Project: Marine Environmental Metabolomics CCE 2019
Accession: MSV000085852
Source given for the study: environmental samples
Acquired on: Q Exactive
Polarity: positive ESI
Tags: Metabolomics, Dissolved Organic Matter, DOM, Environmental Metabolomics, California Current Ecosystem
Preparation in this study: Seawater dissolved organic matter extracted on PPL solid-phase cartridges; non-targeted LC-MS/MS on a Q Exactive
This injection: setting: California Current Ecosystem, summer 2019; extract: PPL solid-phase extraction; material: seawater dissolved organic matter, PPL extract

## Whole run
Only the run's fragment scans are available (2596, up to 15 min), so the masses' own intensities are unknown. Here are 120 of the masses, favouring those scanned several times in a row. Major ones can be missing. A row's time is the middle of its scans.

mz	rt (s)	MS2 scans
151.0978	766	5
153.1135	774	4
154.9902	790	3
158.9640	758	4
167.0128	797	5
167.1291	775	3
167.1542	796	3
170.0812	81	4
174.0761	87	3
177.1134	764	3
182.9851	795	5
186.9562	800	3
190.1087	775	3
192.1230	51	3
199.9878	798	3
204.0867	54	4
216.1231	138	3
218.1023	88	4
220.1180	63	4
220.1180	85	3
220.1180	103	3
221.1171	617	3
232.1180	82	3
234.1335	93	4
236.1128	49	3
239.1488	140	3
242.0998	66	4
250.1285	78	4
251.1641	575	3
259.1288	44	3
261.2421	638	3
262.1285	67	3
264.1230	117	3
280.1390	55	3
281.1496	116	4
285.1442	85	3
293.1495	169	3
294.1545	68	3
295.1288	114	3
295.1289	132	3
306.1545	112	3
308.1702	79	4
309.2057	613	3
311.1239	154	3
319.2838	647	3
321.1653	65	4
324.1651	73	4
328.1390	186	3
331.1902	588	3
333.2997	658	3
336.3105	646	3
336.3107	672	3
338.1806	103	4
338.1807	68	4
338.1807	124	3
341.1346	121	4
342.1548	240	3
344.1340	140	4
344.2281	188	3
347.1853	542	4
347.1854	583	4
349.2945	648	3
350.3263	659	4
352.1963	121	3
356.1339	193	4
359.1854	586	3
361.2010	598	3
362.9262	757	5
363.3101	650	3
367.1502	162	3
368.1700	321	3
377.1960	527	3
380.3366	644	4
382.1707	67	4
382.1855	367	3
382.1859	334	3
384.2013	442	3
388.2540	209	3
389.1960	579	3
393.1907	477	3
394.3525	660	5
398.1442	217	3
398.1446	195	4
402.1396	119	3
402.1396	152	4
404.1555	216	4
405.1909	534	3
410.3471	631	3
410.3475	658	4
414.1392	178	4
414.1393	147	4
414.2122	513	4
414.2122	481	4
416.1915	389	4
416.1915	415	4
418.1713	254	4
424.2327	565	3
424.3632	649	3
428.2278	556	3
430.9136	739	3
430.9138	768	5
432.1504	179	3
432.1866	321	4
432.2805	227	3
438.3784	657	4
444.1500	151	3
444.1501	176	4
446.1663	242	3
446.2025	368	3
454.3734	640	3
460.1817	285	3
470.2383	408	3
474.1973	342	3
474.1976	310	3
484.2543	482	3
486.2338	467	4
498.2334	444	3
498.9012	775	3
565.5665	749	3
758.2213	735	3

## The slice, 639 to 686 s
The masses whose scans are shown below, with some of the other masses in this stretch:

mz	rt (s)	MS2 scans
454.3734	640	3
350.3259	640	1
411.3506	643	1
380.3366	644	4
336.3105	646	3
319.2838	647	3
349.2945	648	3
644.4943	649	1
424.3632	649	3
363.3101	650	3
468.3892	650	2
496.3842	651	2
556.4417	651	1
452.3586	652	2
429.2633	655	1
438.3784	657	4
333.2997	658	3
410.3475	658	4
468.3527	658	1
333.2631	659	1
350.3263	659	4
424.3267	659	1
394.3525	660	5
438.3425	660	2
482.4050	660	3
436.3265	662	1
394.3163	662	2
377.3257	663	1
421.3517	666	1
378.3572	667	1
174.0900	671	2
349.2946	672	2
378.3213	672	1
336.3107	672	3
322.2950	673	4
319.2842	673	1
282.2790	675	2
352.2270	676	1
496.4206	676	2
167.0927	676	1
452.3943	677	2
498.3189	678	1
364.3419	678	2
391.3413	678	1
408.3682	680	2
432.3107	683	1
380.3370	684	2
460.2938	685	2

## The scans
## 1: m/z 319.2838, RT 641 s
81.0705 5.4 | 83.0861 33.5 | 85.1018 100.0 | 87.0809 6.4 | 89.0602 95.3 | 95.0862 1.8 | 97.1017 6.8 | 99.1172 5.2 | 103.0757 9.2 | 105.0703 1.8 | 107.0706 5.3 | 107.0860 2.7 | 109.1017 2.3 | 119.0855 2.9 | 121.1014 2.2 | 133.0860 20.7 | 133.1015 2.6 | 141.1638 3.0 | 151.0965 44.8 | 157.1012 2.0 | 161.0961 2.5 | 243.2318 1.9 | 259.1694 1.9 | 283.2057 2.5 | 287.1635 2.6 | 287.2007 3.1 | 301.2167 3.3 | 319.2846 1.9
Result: C18H39O4+; most likely C18H38O4 as [M+H]+. No structure assigned. Class: Organooxygen compounds.
Assigned peaks: 319.2846: C18H39O4+ precursor; 151.0965: C6H15O4+ (loss of C12H24); 107.0706: C4H11O3+; 103.0757: C5H11O2+; 99.1172: C7H15+; 97.1017: C7H13+; 87.0809: C5H11O+; 85.1018: C6H13+; 83.0861: C6H11+; 81.0705: C6H9+
Chance of each structure for C18H38O4 [M+H]+: Triethylene Glycol Monododecyl Ether, CCCCCCCCCCCCOCCOCCOCCO (18%); 2-[2-[2-(3-methylundecoxy)ethoxy]ethoxy]ethanol, CCCCCCCCC(C)CCOCCOCCOCCO (4%); other (78%)

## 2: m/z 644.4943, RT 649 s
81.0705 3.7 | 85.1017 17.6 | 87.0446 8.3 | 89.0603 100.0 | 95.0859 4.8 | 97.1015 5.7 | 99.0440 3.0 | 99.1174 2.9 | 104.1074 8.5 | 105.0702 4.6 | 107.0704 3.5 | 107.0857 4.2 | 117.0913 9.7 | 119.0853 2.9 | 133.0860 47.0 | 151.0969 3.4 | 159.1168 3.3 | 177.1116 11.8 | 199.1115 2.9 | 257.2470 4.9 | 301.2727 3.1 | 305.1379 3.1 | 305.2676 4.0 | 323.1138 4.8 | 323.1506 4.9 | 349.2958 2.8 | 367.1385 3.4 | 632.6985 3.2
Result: C32H70NO11+; most likely C32H66O11 as [M+NH4]+. No structure assigned. Class: Organooxygen compounds.
Assigned peaks: 133.0860: C6H13O3+; 117.0913: C6H13O2+; 107.0857: C8H11+; 105.0702: C8H9+; 97.1015: C7H13+; 95.0859: C7H11+; 89.0603: C4H9O2+; 87.0446: C4H7O2+; 85.1017: C6H13+
Chance of each structure for C32H66O11 [M+NH4]+: CCCCCCCCCCCCOCCOCCOCCOCCOCCOCCOCCOCCOCCOCCO (58%); CC(C)CC(C)CC(CC(C)C)OCCOCCOCCOCCOCCOCCOCCOCCOCCOCCO (3%); other (39%)

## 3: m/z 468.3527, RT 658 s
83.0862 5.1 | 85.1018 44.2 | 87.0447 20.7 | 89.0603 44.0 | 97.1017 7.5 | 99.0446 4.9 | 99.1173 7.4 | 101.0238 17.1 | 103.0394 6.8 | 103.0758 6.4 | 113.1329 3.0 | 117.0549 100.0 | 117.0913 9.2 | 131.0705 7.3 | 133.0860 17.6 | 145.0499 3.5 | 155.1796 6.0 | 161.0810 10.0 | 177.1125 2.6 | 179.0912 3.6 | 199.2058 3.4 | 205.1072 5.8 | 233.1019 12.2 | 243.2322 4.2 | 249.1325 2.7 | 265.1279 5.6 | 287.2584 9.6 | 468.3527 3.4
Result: C23H50NO8+; most likely C23H46O8 as [M+NH4]+. No structure assigned.
Assigned peaks: 468.3527: C23H50NO8+ precursor; 287.2584: C17H35O3+ (loss of C6H15NO5); 243.2322: C15H31O2+; 233.1019: C10H17O6+; 205.1072: C9H17O5+; 161.0810: C7H13O4+; 155.1796: C11H23+; 133.0860: C6H13O3+; 131.0705: C6H11O3+; 117.0913: C6H13O2+; 117.0549: C5H9O3+; 103.0758: C5H11O2+; 103.0394: C4H7O3+; 101.0238: C4H5O3+; 99.1173: C7H15+; 99.0446: C5H7O2+; 97.1017: C7H13+; 89.0603: C4H9O2+; 87.0447: C4H7O2+; 85.1018: C6H13+; 83.0862: C6H11+

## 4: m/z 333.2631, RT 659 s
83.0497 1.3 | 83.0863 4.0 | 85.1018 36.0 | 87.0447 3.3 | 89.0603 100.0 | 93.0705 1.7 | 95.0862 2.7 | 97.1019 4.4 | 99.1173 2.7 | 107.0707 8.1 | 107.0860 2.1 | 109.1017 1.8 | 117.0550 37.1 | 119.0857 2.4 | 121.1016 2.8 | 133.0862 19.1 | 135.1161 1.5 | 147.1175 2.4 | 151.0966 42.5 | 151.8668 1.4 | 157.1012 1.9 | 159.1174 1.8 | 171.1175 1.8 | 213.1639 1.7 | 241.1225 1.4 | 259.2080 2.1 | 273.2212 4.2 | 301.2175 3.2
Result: C18H37O5+; most likely C18H36O5 as [M+H]+. No structure assigned.
Assigned peaks: 151.0966: C6H15O4+ (loss of C12H22O); 117.0550: C5H9O3+; 107.0707: C4H11O3+; 97.1019: C7H13+; 85.1018: C6H13+; 83.0863: C6H11+

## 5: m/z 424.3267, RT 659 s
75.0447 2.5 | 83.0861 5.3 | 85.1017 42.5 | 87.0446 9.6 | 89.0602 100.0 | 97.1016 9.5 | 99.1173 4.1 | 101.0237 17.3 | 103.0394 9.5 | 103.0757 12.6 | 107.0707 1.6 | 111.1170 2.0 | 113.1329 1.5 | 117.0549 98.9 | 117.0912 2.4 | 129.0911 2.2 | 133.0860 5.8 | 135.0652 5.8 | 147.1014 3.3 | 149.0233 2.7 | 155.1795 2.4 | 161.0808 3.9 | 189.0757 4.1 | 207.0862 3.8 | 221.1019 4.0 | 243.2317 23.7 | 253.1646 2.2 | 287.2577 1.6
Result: C21H46NO7+; most likely C21H42O7 as [M+NH4]+. No structure assigned.
Assigned peaks: 189.0757: C8H13O5+; 135.0652: C5H11O4+; 133.0860: C6H13O3+; 117.0549: C5H9O3+; 103.0757: C5H11O2+; 103.0394: C4H7O3+; 101.0237: C4H5O3+; 99.1173: C7H15+; 97.1016: C7H13+; 89.0602: C4H9O2+; 87.0446: C4H7O2+; 85.1017: C6H13+; 83.0861: C6H11+

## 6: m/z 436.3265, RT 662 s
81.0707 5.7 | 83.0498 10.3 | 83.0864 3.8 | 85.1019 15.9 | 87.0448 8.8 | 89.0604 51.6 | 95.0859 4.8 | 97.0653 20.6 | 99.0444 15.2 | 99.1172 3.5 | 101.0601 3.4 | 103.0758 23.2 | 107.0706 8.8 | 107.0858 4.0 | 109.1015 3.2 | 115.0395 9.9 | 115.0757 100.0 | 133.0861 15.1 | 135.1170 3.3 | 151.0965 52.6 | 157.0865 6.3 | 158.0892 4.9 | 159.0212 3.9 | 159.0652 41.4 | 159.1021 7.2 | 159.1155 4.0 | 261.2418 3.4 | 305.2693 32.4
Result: C22H46NO7+; most likely C22H42O7 as [M+NH4]+. No structure assigned.
Assigned peaks: 305.2693: C17H37O4+ (loss of C5H9NO3); 159.1021: C8H15O3+; 159.0652: C7H11O4+; 157.0865: C8H13O3+; 151.0965: C6H15O4+; 133.0861: C6H13O3+; 115.0757: C6H11O2+; 115.0395: C5H7O3+; 107.0706: C4H11O3+; 103.0758: C5H11O2+; 99.0444: C5H7O2+; 97.0653: C6H9O+; 95.0859: C7H11+; 89.0604: C4H9O2+; 87.0448: C4H7O2+; 85.1019: C6H13+; 83.0498: C5H7O+; 81.0707: C6H9+
Chance of each structure for C22H42O7 [M+NH4]+: CCCCCCCCCCCOCCOCCOCCOC(=O)CCCC(=O)O (in silico) (10%); other (90%)

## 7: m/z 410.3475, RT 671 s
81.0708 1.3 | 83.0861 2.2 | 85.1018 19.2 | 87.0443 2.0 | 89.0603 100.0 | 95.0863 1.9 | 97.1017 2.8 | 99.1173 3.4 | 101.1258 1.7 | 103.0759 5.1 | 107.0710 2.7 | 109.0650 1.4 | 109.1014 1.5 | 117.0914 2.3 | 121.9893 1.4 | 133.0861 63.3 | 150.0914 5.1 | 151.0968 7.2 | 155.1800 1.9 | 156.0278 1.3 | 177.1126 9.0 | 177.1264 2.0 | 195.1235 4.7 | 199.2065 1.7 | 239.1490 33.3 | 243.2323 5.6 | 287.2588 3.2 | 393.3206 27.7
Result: Tentatively 2-[2-[2-[2-(2-undecoxyethoxy)ethoxy]ethoxy]ethoxy]ethanol, CCCCCCCCCCCOCCOCCOCCOCCOCCO or a related isomer (C21H44O6, [M+NH4]+). Class: Organooxygen compounds.
Assigned peaks: 239.1490: C10H23O6+ (loss of C11H25N); 195.1235: C8H19O5+; 151.0968: C6H15O4+; 150.0914: C9H12NO+; 103.0759: C5H11O2+; 85.1018: C6H13+

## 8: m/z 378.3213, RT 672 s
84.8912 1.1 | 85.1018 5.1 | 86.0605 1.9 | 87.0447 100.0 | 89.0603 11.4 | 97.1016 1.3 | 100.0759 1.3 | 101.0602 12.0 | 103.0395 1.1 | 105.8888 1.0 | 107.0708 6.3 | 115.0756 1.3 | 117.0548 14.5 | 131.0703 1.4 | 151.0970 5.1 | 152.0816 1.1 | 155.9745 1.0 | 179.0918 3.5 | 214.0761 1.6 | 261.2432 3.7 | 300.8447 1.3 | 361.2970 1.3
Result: C20H44NO5+; most likely C20H40O5 as [M+NH4]+. No structure assigned.
Assigned peaks: 151.0970: C6H15O4+; 117.0548: C5H9O3+; 107.0708: C4H11O3+; 101.0602: C5H9O2+; 87.0447: C4H7O2+; 85.1018: C6H13+
Chance of each structure for C20H40O5 [M+NH4]+: 2-[2-(2-dodecoxyethoxy)ethoxy]ethyl acetate, CCCCCCCCCCCCOCCOCCOCCOC(C)=O (7%); methyl 3-[2-(2-dodecoxyethoxy)ethoxy]propanoate, CCCCCCCCCCCCOCCOCCOCCC(=O)OC (4%); other (89%)

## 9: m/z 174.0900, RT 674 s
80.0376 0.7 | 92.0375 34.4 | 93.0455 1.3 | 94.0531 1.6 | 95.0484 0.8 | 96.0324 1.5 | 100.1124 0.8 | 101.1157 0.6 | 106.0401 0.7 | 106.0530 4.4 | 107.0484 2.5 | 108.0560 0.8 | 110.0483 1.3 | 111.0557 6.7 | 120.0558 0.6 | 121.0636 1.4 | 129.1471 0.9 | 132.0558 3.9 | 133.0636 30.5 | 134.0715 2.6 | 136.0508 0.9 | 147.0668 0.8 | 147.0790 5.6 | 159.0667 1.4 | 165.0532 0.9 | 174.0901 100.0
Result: Losses from the precursor: HCN to 147.0790. Small ions: 134.0715 C7H8N3+, 132.0558 C7H6N3+. No formula scored well. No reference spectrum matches.

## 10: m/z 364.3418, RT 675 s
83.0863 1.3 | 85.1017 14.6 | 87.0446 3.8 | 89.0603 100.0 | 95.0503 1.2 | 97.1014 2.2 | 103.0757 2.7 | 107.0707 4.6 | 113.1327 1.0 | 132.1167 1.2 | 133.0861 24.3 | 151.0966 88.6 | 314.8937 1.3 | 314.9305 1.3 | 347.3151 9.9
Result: Tentatively 2-[2-(2-tetradecoxyethoxy)ethoxy]ethanol, CCCCCCCCCCCCCCOCCOCCOCCO or a related isomer (C20H42O4, [M+NH4]+). Class: Organooxygen compounds.
Assigned peaks: 151.0966: C6H15O4+; 107.0707: C4H11O3+; 85.1017: C6H13+

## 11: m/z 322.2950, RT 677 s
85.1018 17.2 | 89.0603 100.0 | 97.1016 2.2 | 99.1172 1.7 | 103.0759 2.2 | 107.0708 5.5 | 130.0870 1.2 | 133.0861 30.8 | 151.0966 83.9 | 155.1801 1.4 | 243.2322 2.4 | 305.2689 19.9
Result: Tentatively 2-[2-(2-undecoxyethoxy)ethoxy]ethanol, CCCCCCCCCCCOCCOCCOCCO or a related isomer (C17H36O4, [M+NH4]+). Class: Organooxygen compounds.
Assigned peaks: 305.2689: C17H37O4+ (loss of NH3); 151.0966: C6H15O4+ (loss of C11H25N); 107.0708: C4H11O3+; 85.1018: C6H13+

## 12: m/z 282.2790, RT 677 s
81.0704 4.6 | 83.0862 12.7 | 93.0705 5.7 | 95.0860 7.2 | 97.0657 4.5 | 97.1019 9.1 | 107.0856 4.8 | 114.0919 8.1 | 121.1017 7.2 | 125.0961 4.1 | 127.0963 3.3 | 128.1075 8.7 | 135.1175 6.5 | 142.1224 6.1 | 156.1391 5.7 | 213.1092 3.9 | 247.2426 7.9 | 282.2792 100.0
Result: Tentatively the lipid FA 18:1 amide (C18H35NO, [M+H]+).
Assigned peaks: 282.2792: C18H36NO+ precursor; 247.2426: C18H31+ (loss of H2O + NH3); 156.1391: C9H18NO+ (loss of C9H18); 142.1224: C8H16NO+ (loss of C10H20); 135.1175: C10H15+; 128.1075: C7H14NO+ (loss of C11H22); 125.0961: C8H13O+ (loss of C10H23N); 121.1017: C9H13+; 114.0919: C6H12NO+ (loss of C12H24); 107.0856: C8H11+; 97.1019: C7H13+ (loss of C11H23NO); 97.0657: C6H9O+ (loss of C12H27N); 95.0860: C7H11+ (loss of C11H25NO); 93.0705: C7H9+; 83.0862: C6H11+ (loss of C12H25NO); 81.0704: C6H9+

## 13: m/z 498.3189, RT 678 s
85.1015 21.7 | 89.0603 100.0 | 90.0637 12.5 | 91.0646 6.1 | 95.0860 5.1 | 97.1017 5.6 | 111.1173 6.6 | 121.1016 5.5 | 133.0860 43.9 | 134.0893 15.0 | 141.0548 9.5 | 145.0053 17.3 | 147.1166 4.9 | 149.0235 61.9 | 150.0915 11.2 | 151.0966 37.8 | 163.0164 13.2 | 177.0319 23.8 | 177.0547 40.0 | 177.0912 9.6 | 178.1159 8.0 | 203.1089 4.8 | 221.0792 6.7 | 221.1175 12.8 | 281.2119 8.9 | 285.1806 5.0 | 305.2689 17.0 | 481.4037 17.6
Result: Small ions: 150.0915 C9H12NO+, 149.0235 C8H5O3+, 141.0548 C7H9O3+, 133.0860 C6H13O3+, 121.1016 C9H13+, 111.1173 C8H15+, 97.1017 C7H13+, 95.0860 C7H11+, 89.0603 C4H9O2+, 85.1015 C6H13+. Ranked ion formulas (unconfirmed): C23H49NO8P+ 0.45. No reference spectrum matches.

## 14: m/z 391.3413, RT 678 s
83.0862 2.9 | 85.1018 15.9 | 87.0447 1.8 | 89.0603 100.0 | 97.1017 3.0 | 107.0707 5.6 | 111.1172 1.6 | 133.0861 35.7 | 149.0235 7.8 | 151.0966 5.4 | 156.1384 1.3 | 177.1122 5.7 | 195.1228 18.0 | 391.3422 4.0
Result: Likely 2-[2-[2-(2-tetradecoxyethoxy)ethoxy]ethoxy]ethanol, CCCCCCCCCCCCCCOCCOCCOCCOCCO or a close isomer (C22H46O5, [M+H]+). Class: Organooxygen compounds.
Assigned peaks: 391.3422: C22H47O5+ precursor; 195.1228: C8H19O5+ (loss of C14H28); 151.0966: C6H15O4+; 107.0707: C4H11O3+; 85.1018: C6H13+

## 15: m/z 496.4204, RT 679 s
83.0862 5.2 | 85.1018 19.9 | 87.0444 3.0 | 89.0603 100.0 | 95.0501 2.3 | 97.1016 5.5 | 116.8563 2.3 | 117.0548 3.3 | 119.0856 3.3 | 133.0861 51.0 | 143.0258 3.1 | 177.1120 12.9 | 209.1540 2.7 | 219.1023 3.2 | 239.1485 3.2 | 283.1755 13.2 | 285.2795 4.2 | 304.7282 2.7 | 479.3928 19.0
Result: Tentatively 3,6,9,12,15,18-Hexaoxadotriacontan-1-ol, CCCCCCCCCCCCCCOCCOCCOCCOCCOCCOCCO or a related isomer (C26H54O7, [M+NH4]+). Class: Organooxygen compounds.
Assigned peaks: 283.1755: C12H27O7+; 97.1016: C7H13+; 85.1018: C6H13+; 83.0862: C6H11+

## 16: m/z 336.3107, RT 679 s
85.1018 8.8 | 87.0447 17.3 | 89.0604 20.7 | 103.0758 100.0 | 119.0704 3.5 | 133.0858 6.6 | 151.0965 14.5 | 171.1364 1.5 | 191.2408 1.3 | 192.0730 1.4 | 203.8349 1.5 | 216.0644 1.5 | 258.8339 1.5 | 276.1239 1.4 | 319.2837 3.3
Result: Tentative composition C18H42NO4+.
Assigned peaks: 151.0965: C6H15O4+ (loss of C12H27N); 103.0758: C5H11O2+; 87.0447: C4H7O2+; 85.1018: C6H13+

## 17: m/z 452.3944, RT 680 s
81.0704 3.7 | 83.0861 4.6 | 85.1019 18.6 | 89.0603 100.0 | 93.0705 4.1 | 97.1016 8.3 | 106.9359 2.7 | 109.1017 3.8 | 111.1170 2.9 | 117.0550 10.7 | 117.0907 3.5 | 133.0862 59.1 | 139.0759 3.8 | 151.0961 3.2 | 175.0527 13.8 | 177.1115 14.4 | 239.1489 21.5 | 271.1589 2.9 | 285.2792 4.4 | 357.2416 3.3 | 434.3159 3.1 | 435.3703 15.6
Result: Tentatively CCCCCCCCCCCCCCOCCOCCOCCOCCOCCO or a related isomer (C24H50O6, [M+NH4]+). Class: Organooxygen compounds.
Assigned peaks: 435.3703: C24H51O6+ (loss of NH3); 239.1489: C10H23O6+; 117.0550: C5H9O3+; 97.1016: C7H13+; 93.0705: C7H9+; 85.1019: C6H13+; 83.0861: C6H11+

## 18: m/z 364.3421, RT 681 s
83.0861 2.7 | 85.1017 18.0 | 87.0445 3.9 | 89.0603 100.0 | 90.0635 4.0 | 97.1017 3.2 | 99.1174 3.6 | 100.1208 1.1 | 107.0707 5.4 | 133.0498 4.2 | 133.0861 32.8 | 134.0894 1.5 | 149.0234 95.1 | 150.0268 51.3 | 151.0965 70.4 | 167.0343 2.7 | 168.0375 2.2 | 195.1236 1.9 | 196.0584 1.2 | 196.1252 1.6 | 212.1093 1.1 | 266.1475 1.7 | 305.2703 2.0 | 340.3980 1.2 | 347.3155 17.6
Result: C20H46NO4+; most likely C20H42O4 as [M+NH4]+. No structure assigned. Class: Organooxygen compounds.
Assigned peaks: 151.0965: C6H15O4+; 107.0707: C4H11O3+; 85.1017: C6H13+
Chance of each structure for C20H42O4 [M+NH4]+: 2-[2-(2-tetradecoxyethoxy)ethoxy]ethanol, CCCCCCCCCCCCCCOCCOCCOCCO (30%); other (70%)

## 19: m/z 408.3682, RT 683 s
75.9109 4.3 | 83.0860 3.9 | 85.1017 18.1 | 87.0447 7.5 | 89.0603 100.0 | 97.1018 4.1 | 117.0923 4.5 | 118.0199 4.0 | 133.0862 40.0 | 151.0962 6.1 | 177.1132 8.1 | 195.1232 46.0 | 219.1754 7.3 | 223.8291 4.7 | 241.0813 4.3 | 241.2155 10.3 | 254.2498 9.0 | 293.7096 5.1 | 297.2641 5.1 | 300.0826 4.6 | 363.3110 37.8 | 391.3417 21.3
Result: Comes out with scan 14, and the two masses fit one molecule, C22H46O5, as [M+H]+ there and [M+NH4]+ here. That would make the ion C22H50NO5+.
Assigned peaks: 363.3110: C20H43O5+ (loss of C2H7N); 219.1754: C15H23O+; 195.1232: C8H19O5+; 151.0962: C6H15O4+; 117.0923: C6H13O2+; 97.1018: C7H13+; 87.0447: C4H7O2+; 85.1017: C6H13+
Chance of each structure for C22H46O5 [M+NH4]+: 2-[2-[2-(2-tetradecoxyethoxy)ethoxy]ethoxy]ethanol, CCCCCCCCCCCCCCOCCOCCOCCOCCO (52%); other (48%)

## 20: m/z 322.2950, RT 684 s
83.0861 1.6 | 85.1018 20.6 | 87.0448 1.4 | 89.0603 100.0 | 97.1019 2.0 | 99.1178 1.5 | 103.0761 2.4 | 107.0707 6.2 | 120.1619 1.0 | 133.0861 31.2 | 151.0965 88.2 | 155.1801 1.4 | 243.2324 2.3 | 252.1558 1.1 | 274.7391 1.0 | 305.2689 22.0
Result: Tentatively 2-[2-(2-undecoxyethoxy)ethoxy]ethanol, CCCCCCCCCCCOCCOCCOCCO or a related isomer (C17H36O4, [M+NH4]+). Class: Organooxygen compounds.
Assigned peaks: 305.2689: C17H37O4+ (loss of NH3); 151.0965: C6H15O4+ (loss of C11H25N); 107.0707: C4H11O3+; 85.1018: C6H13+

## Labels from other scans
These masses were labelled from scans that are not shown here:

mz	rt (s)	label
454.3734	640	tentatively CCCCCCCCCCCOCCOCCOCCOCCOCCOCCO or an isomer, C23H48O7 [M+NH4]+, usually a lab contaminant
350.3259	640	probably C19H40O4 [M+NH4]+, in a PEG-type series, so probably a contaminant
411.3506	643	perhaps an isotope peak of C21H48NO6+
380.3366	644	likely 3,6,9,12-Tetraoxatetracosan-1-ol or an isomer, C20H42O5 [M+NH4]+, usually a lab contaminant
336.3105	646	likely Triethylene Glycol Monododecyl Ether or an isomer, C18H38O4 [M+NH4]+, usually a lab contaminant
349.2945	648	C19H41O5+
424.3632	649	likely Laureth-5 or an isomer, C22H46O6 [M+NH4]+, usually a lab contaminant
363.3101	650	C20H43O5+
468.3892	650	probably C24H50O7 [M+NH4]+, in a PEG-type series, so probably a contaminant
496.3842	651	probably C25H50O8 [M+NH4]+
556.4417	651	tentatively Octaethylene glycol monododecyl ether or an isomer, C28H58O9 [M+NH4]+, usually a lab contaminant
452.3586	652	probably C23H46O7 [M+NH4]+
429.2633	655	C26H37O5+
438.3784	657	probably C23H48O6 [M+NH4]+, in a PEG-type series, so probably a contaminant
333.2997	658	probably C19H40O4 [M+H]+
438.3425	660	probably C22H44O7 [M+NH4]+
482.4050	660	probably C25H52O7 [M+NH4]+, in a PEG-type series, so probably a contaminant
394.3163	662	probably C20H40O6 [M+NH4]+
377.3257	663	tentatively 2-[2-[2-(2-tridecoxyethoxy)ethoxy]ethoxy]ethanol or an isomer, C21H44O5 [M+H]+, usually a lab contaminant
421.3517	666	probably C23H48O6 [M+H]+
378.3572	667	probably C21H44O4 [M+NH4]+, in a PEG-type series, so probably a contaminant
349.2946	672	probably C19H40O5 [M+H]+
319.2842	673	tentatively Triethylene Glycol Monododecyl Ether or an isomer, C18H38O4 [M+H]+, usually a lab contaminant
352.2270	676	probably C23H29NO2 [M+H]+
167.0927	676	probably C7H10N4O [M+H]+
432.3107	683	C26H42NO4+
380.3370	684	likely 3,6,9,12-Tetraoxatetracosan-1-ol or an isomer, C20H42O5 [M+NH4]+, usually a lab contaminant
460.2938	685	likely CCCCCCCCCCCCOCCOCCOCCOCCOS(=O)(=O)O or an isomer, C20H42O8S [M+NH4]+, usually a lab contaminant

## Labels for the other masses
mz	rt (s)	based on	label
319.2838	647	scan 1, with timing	probably [M+H]+ of the molecule that gives 336.3105 (likely Triethylene Glycol Monododecyl Ether or an isomer), usually a lab contaminant
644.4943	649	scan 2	probably C32H66O11 [M+NH4]+, in a PEG-type series, so probably a contaminant
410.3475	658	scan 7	tentatively 2-[2-[2-[2-(2-undecoxyethoxy)ethoxy]ethoxy]ethoxy]ethanol or an isomer, C21H44O6 [M+NH4]+, usually a lab contaminant
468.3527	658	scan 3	probably C23H46O8 [M+NH4]+
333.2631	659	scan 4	probably C18H36O5 [M+H]+
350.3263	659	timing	probably [M+NH4]+ of the molecule that gives 333.2997 (C19H40O4)
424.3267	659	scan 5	probably C21H42O7 [M+NH4]+
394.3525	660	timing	probably [M+NH4]+ of the molecule that gives 377.3257 (C21H44O5), usually a lab contaminant
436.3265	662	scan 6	probably C22H42O7 [M+NH4]+
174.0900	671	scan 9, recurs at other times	no label (perhaps background, or a peak's tail)
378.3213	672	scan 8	probably C20H40O5 [M+NH4]+
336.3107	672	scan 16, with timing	probably [M+NH4]+ of the molecule that gives 319.2842 (tentatively Triethylene Glycol Monododecyl Ether or an isomer), usually a lab contaminant
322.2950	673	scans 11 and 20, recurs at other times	tentatively 2-[2-(2-undecoxyethoxy)ethoxy]ethanol or an isomer, C17H36O4 [M+NH4]+, usually a lab contaminant (perhaps background, or a peak's tail)
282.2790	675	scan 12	tentatively FA 18:1 amide, C18H35NO [M+H]+, usually a lab contaminant
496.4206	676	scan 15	tentatively 3,6,9,12,15,18-Hexaoxadotriacontan-1-ol or an isomer, C26H54O7 [M+NH4]+, usually a lab contaminant
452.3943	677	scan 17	tentatively CCCCCCCCCCCCCCOCCOCCOCCOCCOCCO or an isomer, C24H50O6 [M+NH4]+, usually a lab contaminant
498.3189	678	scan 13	no label
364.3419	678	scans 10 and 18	tentatively 2-[2-(2-tetradecoxyethoxy)ethoxy]ethanol or an isomer, C20H42O4 [M+NH4]+, usually a lab contaminant
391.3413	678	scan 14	likely 2-[2-[2-(2-tetradecoxyethoxy)ethoxy]ethoxy]ethanol or an isomer, C22H46O5 [M+H]+, usually a lab contaminant
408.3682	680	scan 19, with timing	probably [M+NH4]+ of the molecule that gives 391.3413 (C22H46O5), usually a lab contaminant

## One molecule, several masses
- At 646 s, 2 masses probably come from one molecule, likely Triethylene Glycol Monododecyl Ether or an isomer (C18H38O4), usually a lab contaminant: 336.3105 [M+NH4]+ and 319.2838 [M+H]+.
- At 658 s, 2 masses probably come from one molecule, C19H40O4: 333.2997 [M+H]+ and 350.3263 [M+NH4]+.
- At 663 s, 2 masses probably come from one molecule, tentatively 2-[2-[2-(2-tridecoxyethoxy)ethoxy]ethoxy]ethanol or an isomer (C21H44O5), usually a lab contaminant: 377.3257 [M+H]+ and 394.3525 [M+NH4]+.
- At 673 s, 2 masses probably come from one molecule, tentatively Triethylene Glycol Monododecyl Ether or an isomer (C18H38O4), usually a lab contaminant: 319.2842 [M+H]+ and 336.3107 [M+NH4]+.
- At 678 s, 2 masses probably come from one molecule, likely 2-[2-[2-(2-tetradecoxyethoxy)ethoxy]ethoxy]ethanol or an isomer (C22H46O5), usually a lab contaminant: 391.3413 [M+H]+ and 408.3682 [M+NH4]+.